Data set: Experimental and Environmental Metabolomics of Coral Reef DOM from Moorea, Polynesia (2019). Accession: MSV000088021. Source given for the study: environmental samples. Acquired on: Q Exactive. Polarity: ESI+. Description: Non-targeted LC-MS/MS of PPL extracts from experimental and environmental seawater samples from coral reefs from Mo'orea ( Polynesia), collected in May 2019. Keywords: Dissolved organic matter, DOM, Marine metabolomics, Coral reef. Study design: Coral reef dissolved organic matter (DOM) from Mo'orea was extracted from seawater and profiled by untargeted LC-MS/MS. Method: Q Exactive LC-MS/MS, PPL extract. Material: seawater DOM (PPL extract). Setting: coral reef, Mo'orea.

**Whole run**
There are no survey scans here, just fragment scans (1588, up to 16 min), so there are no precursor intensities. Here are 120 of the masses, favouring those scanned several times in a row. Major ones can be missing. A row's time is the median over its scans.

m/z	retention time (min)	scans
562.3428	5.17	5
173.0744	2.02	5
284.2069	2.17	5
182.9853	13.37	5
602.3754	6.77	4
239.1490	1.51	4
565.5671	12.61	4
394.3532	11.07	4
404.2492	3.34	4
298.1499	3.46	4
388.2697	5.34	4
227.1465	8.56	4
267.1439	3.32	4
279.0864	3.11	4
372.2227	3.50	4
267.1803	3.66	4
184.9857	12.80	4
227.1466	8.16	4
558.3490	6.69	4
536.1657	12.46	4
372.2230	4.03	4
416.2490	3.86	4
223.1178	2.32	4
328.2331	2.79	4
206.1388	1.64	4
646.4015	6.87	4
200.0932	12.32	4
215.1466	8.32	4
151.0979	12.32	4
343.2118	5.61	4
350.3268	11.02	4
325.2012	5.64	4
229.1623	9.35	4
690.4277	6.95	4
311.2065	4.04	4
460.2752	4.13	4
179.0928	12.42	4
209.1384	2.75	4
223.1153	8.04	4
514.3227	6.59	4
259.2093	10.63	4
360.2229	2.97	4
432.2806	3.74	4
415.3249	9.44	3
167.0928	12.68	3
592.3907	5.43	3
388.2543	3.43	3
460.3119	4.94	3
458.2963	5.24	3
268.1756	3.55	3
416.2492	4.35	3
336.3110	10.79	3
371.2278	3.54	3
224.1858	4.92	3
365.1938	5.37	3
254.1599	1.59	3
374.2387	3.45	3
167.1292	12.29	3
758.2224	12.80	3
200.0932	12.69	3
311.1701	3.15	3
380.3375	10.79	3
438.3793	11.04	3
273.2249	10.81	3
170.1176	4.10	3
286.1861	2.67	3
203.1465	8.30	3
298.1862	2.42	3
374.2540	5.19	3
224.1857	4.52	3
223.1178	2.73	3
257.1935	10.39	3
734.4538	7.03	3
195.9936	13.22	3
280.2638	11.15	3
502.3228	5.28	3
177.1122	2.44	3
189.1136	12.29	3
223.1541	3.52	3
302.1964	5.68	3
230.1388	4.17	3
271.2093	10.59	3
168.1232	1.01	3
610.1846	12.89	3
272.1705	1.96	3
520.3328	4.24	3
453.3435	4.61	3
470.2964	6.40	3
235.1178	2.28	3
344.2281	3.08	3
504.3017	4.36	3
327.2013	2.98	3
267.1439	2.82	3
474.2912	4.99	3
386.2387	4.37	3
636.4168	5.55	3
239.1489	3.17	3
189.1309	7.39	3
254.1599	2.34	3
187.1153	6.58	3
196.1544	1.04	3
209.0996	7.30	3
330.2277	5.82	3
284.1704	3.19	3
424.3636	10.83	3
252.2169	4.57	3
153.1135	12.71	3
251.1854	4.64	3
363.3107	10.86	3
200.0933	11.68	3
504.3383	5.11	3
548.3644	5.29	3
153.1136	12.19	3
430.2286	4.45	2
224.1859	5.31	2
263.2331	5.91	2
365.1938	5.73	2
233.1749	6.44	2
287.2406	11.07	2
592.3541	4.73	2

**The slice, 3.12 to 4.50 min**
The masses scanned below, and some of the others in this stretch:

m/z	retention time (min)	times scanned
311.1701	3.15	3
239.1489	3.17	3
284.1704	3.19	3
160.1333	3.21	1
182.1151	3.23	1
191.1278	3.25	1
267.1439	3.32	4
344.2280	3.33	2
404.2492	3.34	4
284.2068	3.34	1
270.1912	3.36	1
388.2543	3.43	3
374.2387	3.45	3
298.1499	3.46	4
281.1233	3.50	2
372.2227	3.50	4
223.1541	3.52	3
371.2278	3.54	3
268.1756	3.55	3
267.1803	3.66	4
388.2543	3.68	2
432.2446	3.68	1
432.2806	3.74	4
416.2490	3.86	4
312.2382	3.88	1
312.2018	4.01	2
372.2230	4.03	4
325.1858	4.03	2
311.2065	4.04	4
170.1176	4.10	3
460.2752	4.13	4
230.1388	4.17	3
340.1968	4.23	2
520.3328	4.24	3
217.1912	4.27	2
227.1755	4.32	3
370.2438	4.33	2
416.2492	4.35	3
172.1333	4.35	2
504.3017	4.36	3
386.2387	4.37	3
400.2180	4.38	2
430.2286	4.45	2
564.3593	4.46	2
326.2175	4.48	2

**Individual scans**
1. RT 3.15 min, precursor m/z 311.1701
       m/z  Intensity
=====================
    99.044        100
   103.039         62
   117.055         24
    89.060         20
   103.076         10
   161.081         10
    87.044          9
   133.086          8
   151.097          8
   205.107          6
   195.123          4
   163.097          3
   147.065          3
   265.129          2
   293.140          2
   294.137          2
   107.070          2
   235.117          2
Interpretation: C13H27O8+; most likely C13H26O8 as [M+H]+. No structure assigned.
Possible structures for C13H26O8 [M+H]+ (probability):
O=C(O)CCOCCOCCOCCOCCOCCO, p=0.18
O=C(CCOCCOCCOCCOCCO)OCCO (in silico), p=0.08
O=C(CCOCCOCCOCCO)OCCOCCO (in silico), p=0.03
not listed, p=0.71
Annotated peaks:
87.044: C4H7O2+
89.060: C4H9O2+
99.044: C5H7O2+
103.039: C4H7O3+
103.076: C5H11O2+
117.055: C5H9O3+
151.097: C6H15O4+
161.081: C7H13O4+
205.107: C9H17O5+

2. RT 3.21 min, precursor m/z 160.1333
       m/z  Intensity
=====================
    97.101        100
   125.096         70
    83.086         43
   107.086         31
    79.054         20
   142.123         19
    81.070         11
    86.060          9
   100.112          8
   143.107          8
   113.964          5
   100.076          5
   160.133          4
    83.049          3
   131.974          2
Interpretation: Composition C8H18NO2+; not identified further.
Annotated peaks:
79.054: C6H7+
81.070: C6H9+
83.086: C6H11+
86.060: C4H8NO+
97.101: C7H13+
100.076: C5H10NO+
100.112: C6H14N+
107.086: C8H11+
125.096: C8H13O+
142.123: C8H16NO+
143.107: C8H15O2+
160.133: C8H18NO2+ (precursor)

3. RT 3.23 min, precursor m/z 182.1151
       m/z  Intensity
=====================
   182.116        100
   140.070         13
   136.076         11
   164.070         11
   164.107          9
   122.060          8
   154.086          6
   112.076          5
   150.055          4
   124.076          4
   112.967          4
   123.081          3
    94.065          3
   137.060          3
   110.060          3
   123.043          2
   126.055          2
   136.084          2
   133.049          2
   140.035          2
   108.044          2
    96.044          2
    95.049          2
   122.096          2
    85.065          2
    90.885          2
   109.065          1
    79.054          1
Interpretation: Composition C8H17NNaO2+; not identified further. This ion alone may not settle the call.

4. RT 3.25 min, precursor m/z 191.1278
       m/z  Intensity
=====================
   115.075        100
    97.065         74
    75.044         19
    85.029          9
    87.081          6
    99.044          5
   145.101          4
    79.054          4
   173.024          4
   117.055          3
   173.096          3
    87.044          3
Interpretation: Composition C9H19O4+; not identified further.
Annotated peaks:
75.044: C3H7O2+
79.054: C6H7+
85.029: C4H5O2+
87.081: C5H11O+
97.065: C6H9O+
99.044: C5H7O2+
115.075: C6H11O2+

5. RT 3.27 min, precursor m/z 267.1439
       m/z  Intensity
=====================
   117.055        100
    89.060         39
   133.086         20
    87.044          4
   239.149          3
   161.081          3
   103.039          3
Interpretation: C11H23O7+; most likely C11H22O7 as [M+H]+. No structure assigned.
Possible structures for C11H22O7 [M+H]+ (probability):
COC(=O)COCCOCCOCCOCCO, p=0.37
not listed, p=0.63
Annotated peaks:
89.060: C4H9O2+
117.055: C5H9O3+

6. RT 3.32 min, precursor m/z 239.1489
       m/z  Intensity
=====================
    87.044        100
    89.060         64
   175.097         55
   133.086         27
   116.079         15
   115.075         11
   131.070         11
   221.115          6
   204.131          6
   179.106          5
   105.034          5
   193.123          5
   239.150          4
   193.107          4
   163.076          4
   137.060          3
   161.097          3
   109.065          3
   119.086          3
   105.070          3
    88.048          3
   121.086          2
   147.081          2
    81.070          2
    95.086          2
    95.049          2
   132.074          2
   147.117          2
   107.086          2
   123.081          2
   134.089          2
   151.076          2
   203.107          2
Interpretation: C10H23O6+; most likely C10H22O6 as [M+H]+. No structure assigned.
Possible structures for C10H22O6 [M+H]+ (probability):
pentaethylene glycol, OCCOCCOCCOCCOCCO, p=0.07
1-ethoxy-2-[2-[2-(2-hydroxyethoxy)ethoxy]ethoxy]ethanol, CCOC(O)COCCOCCOCCO, p=0.07
2-[2-[2-(2,2-dimethoxyethoxy)ethoxy]ethoxy]ethanol, COC(COCCOCCOCCO)OC, p=0.06
not listed, p=0.80
Annotated peaks:
87.044: C4H7O2+
89.060: C4H9O2+
105.034: C7H5O+
115.075: C6H11O2+
131.070: C6H11O3+
175.097: C8H15O4+
193.107: C8H17O5+
239.150: C10H23O6+ (precursor)

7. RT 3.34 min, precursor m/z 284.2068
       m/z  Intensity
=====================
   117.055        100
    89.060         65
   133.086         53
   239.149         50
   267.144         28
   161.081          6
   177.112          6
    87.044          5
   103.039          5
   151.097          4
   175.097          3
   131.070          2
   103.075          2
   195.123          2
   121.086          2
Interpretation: C12H30NO6+; most likely C12H26O6 as [M+NH4]+. No structure assigned.
Annotated peaks:
87.044: C4H7O2+
89.060: C4H9O2+
103.039: C4H7O3+
117.055: C5H9O3+
239.149: C10H23O6+

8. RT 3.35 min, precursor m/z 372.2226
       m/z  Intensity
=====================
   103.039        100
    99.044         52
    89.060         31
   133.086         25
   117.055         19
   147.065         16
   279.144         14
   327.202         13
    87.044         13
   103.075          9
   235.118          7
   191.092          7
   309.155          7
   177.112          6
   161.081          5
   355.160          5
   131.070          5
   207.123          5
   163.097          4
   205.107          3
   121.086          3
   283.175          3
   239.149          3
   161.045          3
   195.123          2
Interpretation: C15H34NO9+; most likely C15H30O9 as [M+NH4]+. No structure assigned.
Possible structures for C15H30O9 [M+NH4]+ (probability):
O=C(O)CCOCCOCCOCCOCCOCCOCCO, p=0.28
COC(=O)COCCOCCOCCOCCOCCOCCO, p=0.05
not listed, p=0.67
Annotated peaks:
87.044: C4H7O2+
89.060: C4H9O2+
99.044: C5H7O2+
103.039: C4H7O3+
103.075: C5H11O2+
117.055: C5H9O3+
131.070: C6H11O3+
147.065: C6H11O4+
161.081: C7H13O4+
177.112: C8H17O4+
191.092: C8H15O5+
207.123: C9H19O5+
279.144: C12H23O7+
309.155: C13H25O8+
327.202: C14H31O8+

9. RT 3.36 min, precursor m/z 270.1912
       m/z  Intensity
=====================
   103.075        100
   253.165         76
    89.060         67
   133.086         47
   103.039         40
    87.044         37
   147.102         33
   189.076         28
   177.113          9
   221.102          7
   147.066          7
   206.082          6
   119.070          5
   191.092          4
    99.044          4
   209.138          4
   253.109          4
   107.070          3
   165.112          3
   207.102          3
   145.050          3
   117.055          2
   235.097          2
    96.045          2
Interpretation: [M+NH4]+ of C11H24O6: 2,5,8,11,14-Pentaoxahexadecan-16-ol, COCCOCCOCCOCCOCCO. Class: Organooxygen compounds.
Possible structures for C11H24O6 [M+NH4]+ (probability):
2,5,8,11,14-Pentaoxahexadecan-16-ol, COCCOCCOCCOCCOCCO, p=0.91
not listed, p=0.09
Annotated peaks:
87.044: C4H7O2+
89.060: C4H9O2+
99.044: C5H7O2+
103.039: C4H7O3+
103.075: C5H11O2+ from *CCOCCOC
119.070: C5H11O3+
147.066: C6H11O4+
147.102: C7H15O3+ from *CCOCCOCCOC
177.113: C8H17O4+
253.165: C11H25O6+

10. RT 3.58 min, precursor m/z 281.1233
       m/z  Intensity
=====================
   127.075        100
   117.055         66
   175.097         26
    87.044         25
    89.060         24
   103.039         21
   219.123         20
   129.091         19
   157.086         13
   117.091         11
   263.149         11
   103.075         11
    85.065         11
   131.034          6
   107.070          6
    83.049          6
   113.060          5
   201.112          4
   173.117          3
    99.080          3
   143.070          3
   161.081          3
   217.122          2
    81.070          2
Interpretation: C11H21O8+; most likely C11H20O8 as [M+H]+. No structure assigned.
Annotated peaks:
83.049: C5H7O+
85.065: C5H9O+
87.044: C4H7O2+
89.060: C4H9O2+
103.039: C4H7O3+
103.075: C5H11O2+
107.070: C4H11O3+
113.060: C6H9O2+
117.055: C5H9O3+
117.091: C6H13O2+
127.075: C7H11O2+
129.091: C7H13O2+
131.034: C5H7O4+
157.086: C8H13O3+
175.097: C8H15O4+
219.123: C10H19O5+

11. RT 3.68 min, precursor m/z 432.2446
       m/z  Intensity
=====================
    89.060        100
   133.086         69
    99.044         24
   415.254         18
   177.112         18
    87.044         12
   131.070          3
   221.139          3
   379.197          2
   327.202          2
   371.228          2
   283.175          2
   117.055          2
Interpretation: Tentative composition C17H38NO11+.
Possible structures for C17H34O11 [M+NH4]+ (probability):
O=C(O)OCCOCCOCCOCCOCCOCCOCCOCCO, p=0.49
not listed, p=0.51
Annotated peaks:
87.044: C4H7O2+
89.060: C4H9O2+
99.044: C5H7O2+
177.112: C8H17O4+

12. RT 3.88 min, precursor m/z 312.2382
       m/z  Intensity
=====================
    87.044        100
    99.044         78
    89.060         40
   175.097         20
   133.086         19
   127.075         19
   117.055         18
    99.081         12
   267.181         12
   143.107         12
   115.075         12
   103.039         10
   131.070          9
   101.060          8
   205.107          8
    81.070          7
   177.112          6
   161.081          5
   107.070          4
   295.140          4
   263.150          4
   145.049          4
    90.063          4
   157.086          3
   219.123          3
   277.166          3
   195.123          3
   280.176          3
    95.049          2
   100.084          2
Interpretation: C14H34NO6+; most likely C14H30O6 as [M+NH4]+. No structure assigned. A better scan would help confirm this.
Annotated peaks:
81.070: C6H9+
87.044: C4H7O2+
89.060: C4H9O2+
99.044: C5H7O2+
99.081: C6H11O+
101.060: C5H9O2+
103.039: C4H7O3+
107.070: C4H11O3+
115.075: C6H11O2+
117.055: C5H9O3+
127.075: C7H11O2+
131.070: C6H11O3+
143.107: C8H15O2+
161.081: C7H13O4+
267.181: C12H27O6+

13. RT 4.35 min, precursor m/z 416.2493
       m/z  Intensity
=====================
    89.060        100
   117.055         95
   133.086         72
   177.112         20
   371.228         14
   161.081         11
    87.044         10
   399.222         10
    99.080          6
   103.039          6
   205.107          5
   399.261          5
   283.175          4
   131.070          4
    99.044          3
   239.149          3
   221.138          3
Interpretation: C17H38NO10+; most likely C17H34O10 as [M+NH4]+. No structure assigned.
Possible structures for C17H34O10 [M+NH4]+ (probability):
COC(=O)COCCOCCOCCOCCOCCOCCOCCO, p=0.21
O=COCCOCCOCCOCCOCCOCCOCCOCCO (in silico), p=0.10
O=C(O)CCOCCOCCOCCOCCOCCOCCOCCO, p=0.05
not listed, p=0.64
Annotated peaks:
87.044: C4H7O2+
89.060: C4H9O2+
99.080: C6H11O+
103.039: C4H7O3+
117.055: C5H9O3+
161.081: C7H13O4+
177.112: C8H17O4+
205.107: C9H17O5+
283.175: C12H27O7+
371.228: C16H35O9+
399.222: C17H35O10+

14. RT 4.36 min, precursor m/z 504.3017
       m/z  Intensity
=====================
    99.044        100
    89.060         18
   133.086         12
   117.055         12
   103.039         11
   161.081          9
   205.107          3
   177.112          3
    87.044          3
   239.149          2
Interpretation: C21H46NO12+; most likely C21H42O12 as [M+NH4]+. No structure assigned.
Possible structures for C21H42O12 [M+NH4]+ (probability):
O=C(O)CCOCCOCCOCCOCCOCCOCCOCCOCCOCCO, p=0.26
O=C(CCOCCOCCOCCOCCOCCOCCOCCOCCO)OCCO (in silico), p=0.07
not listed, p=0.67
Annotated peaks:
89.060: C4H9O2+
99.044: C5H7O2+
103.039: C4H7O3+
117.055: C5H9O3+
161.081: C7H13O4+

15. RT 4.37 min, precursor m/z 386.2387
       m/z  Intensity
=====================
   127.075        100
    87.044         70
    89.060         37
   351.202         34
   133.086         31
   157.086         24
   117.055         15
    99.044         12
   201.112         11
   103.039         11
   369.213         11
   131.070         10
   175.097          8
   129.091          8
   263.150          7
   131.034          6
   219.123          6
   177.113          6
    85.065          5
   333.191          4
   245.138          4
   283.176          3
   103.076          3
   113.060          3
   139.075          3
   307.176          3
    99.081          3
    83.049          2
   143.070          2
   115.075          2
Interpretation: C16H36NO9+; most likely C16H32O9 as [M+NH4]+. No structure assigned.
Annotated peaks:
85.065: C5H9O+
87.044: C4H7O2+
89.060: C4H9O2+
99.044: C5H7O2+
103.039: C4H7O3+
117.055: C5H9O3+
127.075: C7H11O2+
129.091: C7H13O2+
131.034: C5H7O4+
131.070: C6H11O3+
157.086: C8H13O3+
175.097: C8H15O4+
177.113: C8H17O4+
201.112: C10H17O4+
333.191: C16H29O7+
351.202: C16H31O8+
369.213: C16H33O9+

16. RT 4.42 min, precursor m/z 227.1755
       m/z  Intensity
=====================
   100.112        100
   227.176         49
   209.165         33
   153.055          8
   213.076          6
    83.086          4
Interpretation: Composition C12H23N2O2+; not identified further.
Annotated peaks:
100.112: C6H14N+
209.165: C12H21N2O+
227.176: C12H23N2O2+ (precursor)

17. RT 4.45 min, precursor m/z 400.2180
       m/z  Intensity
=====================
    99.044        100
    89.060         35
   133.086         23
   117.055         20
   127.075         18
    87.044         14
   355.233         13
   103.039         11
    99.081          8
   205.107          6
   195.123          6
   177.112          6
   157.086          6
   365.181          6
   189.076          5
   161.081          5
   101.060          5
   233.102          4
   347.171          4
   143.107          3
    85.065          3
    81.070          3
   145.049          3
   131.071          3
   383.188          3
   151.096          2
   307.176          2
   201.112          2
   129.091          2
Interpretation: C16H34NO10+; most likely C16H30O10 as [M+NH4]+. No structure assigned.
Possible structures for C16H30O10 [M+NH4]+ (probability):
O=C(O)CCOCCOCCOCCOCCOCCOCCC(=O)O, p=0.14
not listed, p=0.86
Annotated peaks:
87.044: C4H7O2+
89.060: C4H9O2+
99.044: C5H7O2+
99.081: C6H11O+
101.060: C5H9O2+
103.039: C4H7O3+
117.055: C5H9O3+
127.075: C7H11O2+
157.086: C8H13O3+
161.081: C7H13O4+
177.112: C8H17O4+
189.076: C8H13O5+
195.123: C8H19O5+
205.107: C9H17O5+
365.181: C16H29O9+

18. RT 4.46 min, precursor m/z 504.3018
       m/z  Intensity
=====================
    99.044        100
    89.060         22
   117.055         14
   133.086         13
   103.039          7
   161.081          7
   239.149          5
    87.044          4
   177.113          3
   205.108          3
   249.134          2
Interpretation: C21H46NO12+; most likely C21H42O12 as [M+NH4]+. No structure assigned.
Possible structures for C21H42O12 [M+NH4]+ (probability):
O=C(O)CCOCCOCCOCCOCCOCCOCCOCCOCCOCCO, p=0.26
O=C(CCOCCOCCOCCOCCOCCOCCOCCOCCO)OCCO (in silico), p=0.07
not listed, p=0.67
Annotated peaks:
87.044: C4H7O2+
89.060: C4H9O2+
99.044: C5H7O2+
103.039: C4H7O3+
117.055: C5H9O3+
161.081: C7H13O4+
239.149: C10H23O6+

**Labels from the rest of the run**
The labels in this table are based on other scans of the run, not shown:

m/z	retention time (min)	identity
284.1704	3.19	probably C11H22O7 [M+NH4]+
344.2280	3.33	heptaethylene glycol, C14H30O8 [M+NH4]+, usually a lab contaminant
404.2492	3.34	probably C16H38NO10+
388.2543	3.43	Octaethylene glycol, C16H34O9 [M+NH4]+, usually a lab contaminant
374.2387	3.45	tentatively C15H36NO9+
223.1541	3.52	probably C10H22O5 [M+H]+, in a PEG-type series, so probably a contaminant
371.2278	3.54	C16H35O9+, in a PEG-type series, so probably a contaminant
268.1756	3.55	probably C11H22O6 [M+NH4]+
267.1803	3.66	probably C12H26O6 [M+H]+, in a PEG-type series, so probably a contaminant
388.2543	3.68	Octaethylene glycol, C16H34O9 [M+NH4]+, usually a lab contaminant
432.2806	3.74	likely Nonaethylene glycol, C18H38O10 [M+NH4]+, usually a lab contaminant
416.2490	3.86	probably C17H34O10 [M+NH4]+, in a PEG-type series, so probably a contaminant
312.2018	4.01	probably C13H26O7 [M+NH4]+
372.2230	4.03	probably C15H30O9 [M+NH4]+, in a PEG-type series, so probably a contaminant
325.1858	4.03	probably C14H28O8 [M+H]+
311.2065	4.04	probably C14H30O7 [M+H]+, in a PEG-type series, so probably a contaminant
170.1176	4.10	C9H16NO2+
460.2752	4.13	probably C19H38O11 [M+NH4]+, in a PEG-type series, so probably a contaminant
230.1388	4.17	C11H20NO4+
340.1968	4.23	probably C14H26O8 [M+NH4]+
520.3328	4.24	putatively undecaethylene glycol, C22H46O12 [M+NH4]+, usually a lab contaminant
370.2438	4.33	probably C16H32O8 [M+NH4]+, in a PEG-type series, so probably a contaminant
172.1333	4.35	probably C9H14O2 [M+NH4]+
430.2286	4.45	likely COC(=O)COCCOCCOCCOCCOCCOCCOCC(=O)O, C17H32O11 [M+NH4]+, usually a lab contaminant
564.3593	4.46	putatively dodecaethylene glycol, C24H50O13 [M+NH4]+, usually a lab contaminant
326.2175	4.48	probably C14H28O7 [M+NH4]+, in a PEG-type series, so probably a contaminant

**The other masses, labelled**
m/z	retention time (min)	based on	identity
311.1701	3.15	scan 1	probably C13H26O8 [M+H]+, in a PEG-type series, so probably a contaminant
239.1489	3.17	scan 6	probably C10H22O6 [M+H]+, in a PEG-type series, so probably a contaminant
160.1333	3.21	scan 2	C8H18NO2+
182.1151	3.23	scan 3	probably C8H17NNaO2+
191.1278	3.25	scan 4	C9H19O4+
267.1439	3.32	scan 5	probably C11H22O7 [M+H]+, in a PEG-type series, so probably a contaminant
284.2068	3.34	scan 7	probably C12H26O6 [M+NH4]+
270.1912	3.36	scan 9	2,5,8,11,14-Pentaoxahexadecan-16-ol, C11H24O6 [M+NH4]+, usually a lab contaminant
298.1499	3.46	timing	probably [M+NH4]+ of the molecule that gives 281.1233 (C11H20O8)
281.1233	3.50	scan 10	probably C11H20O8 [M+H]+
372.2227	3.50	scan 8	probably C15H30O9 [M+NH4]+, in a PEG-type series, so probably a contaminant
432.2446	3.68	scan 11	tentatively C17H38NO11+
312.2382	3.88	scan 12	probably C14H30O6 [M+NH4]+
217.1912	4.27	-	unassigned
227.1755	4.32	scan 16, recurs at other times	C12H23N2O2+ (perhaps background, or a peak's tail)
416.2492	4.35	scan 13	probably C17H34O10 [M+NH4]+, in a PEG-type series, so probably a contaminant
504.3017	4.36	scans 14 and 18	probably C21H42O12 [M+NH4]+, in a PEG-type series, so probably a contaminant
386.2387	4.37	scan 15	probably C16H32O9 [M+NH4]+, in a PEG-type series, so probably a contaminant
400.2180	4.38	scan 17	probably C16H30O10 [M+NH4]+

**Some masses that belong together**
- At 3.50 min, 2 masses probably come from one molecule, C11H20O8: 281.1233 [M+H]+ and 298.1499 [M+NH4]+.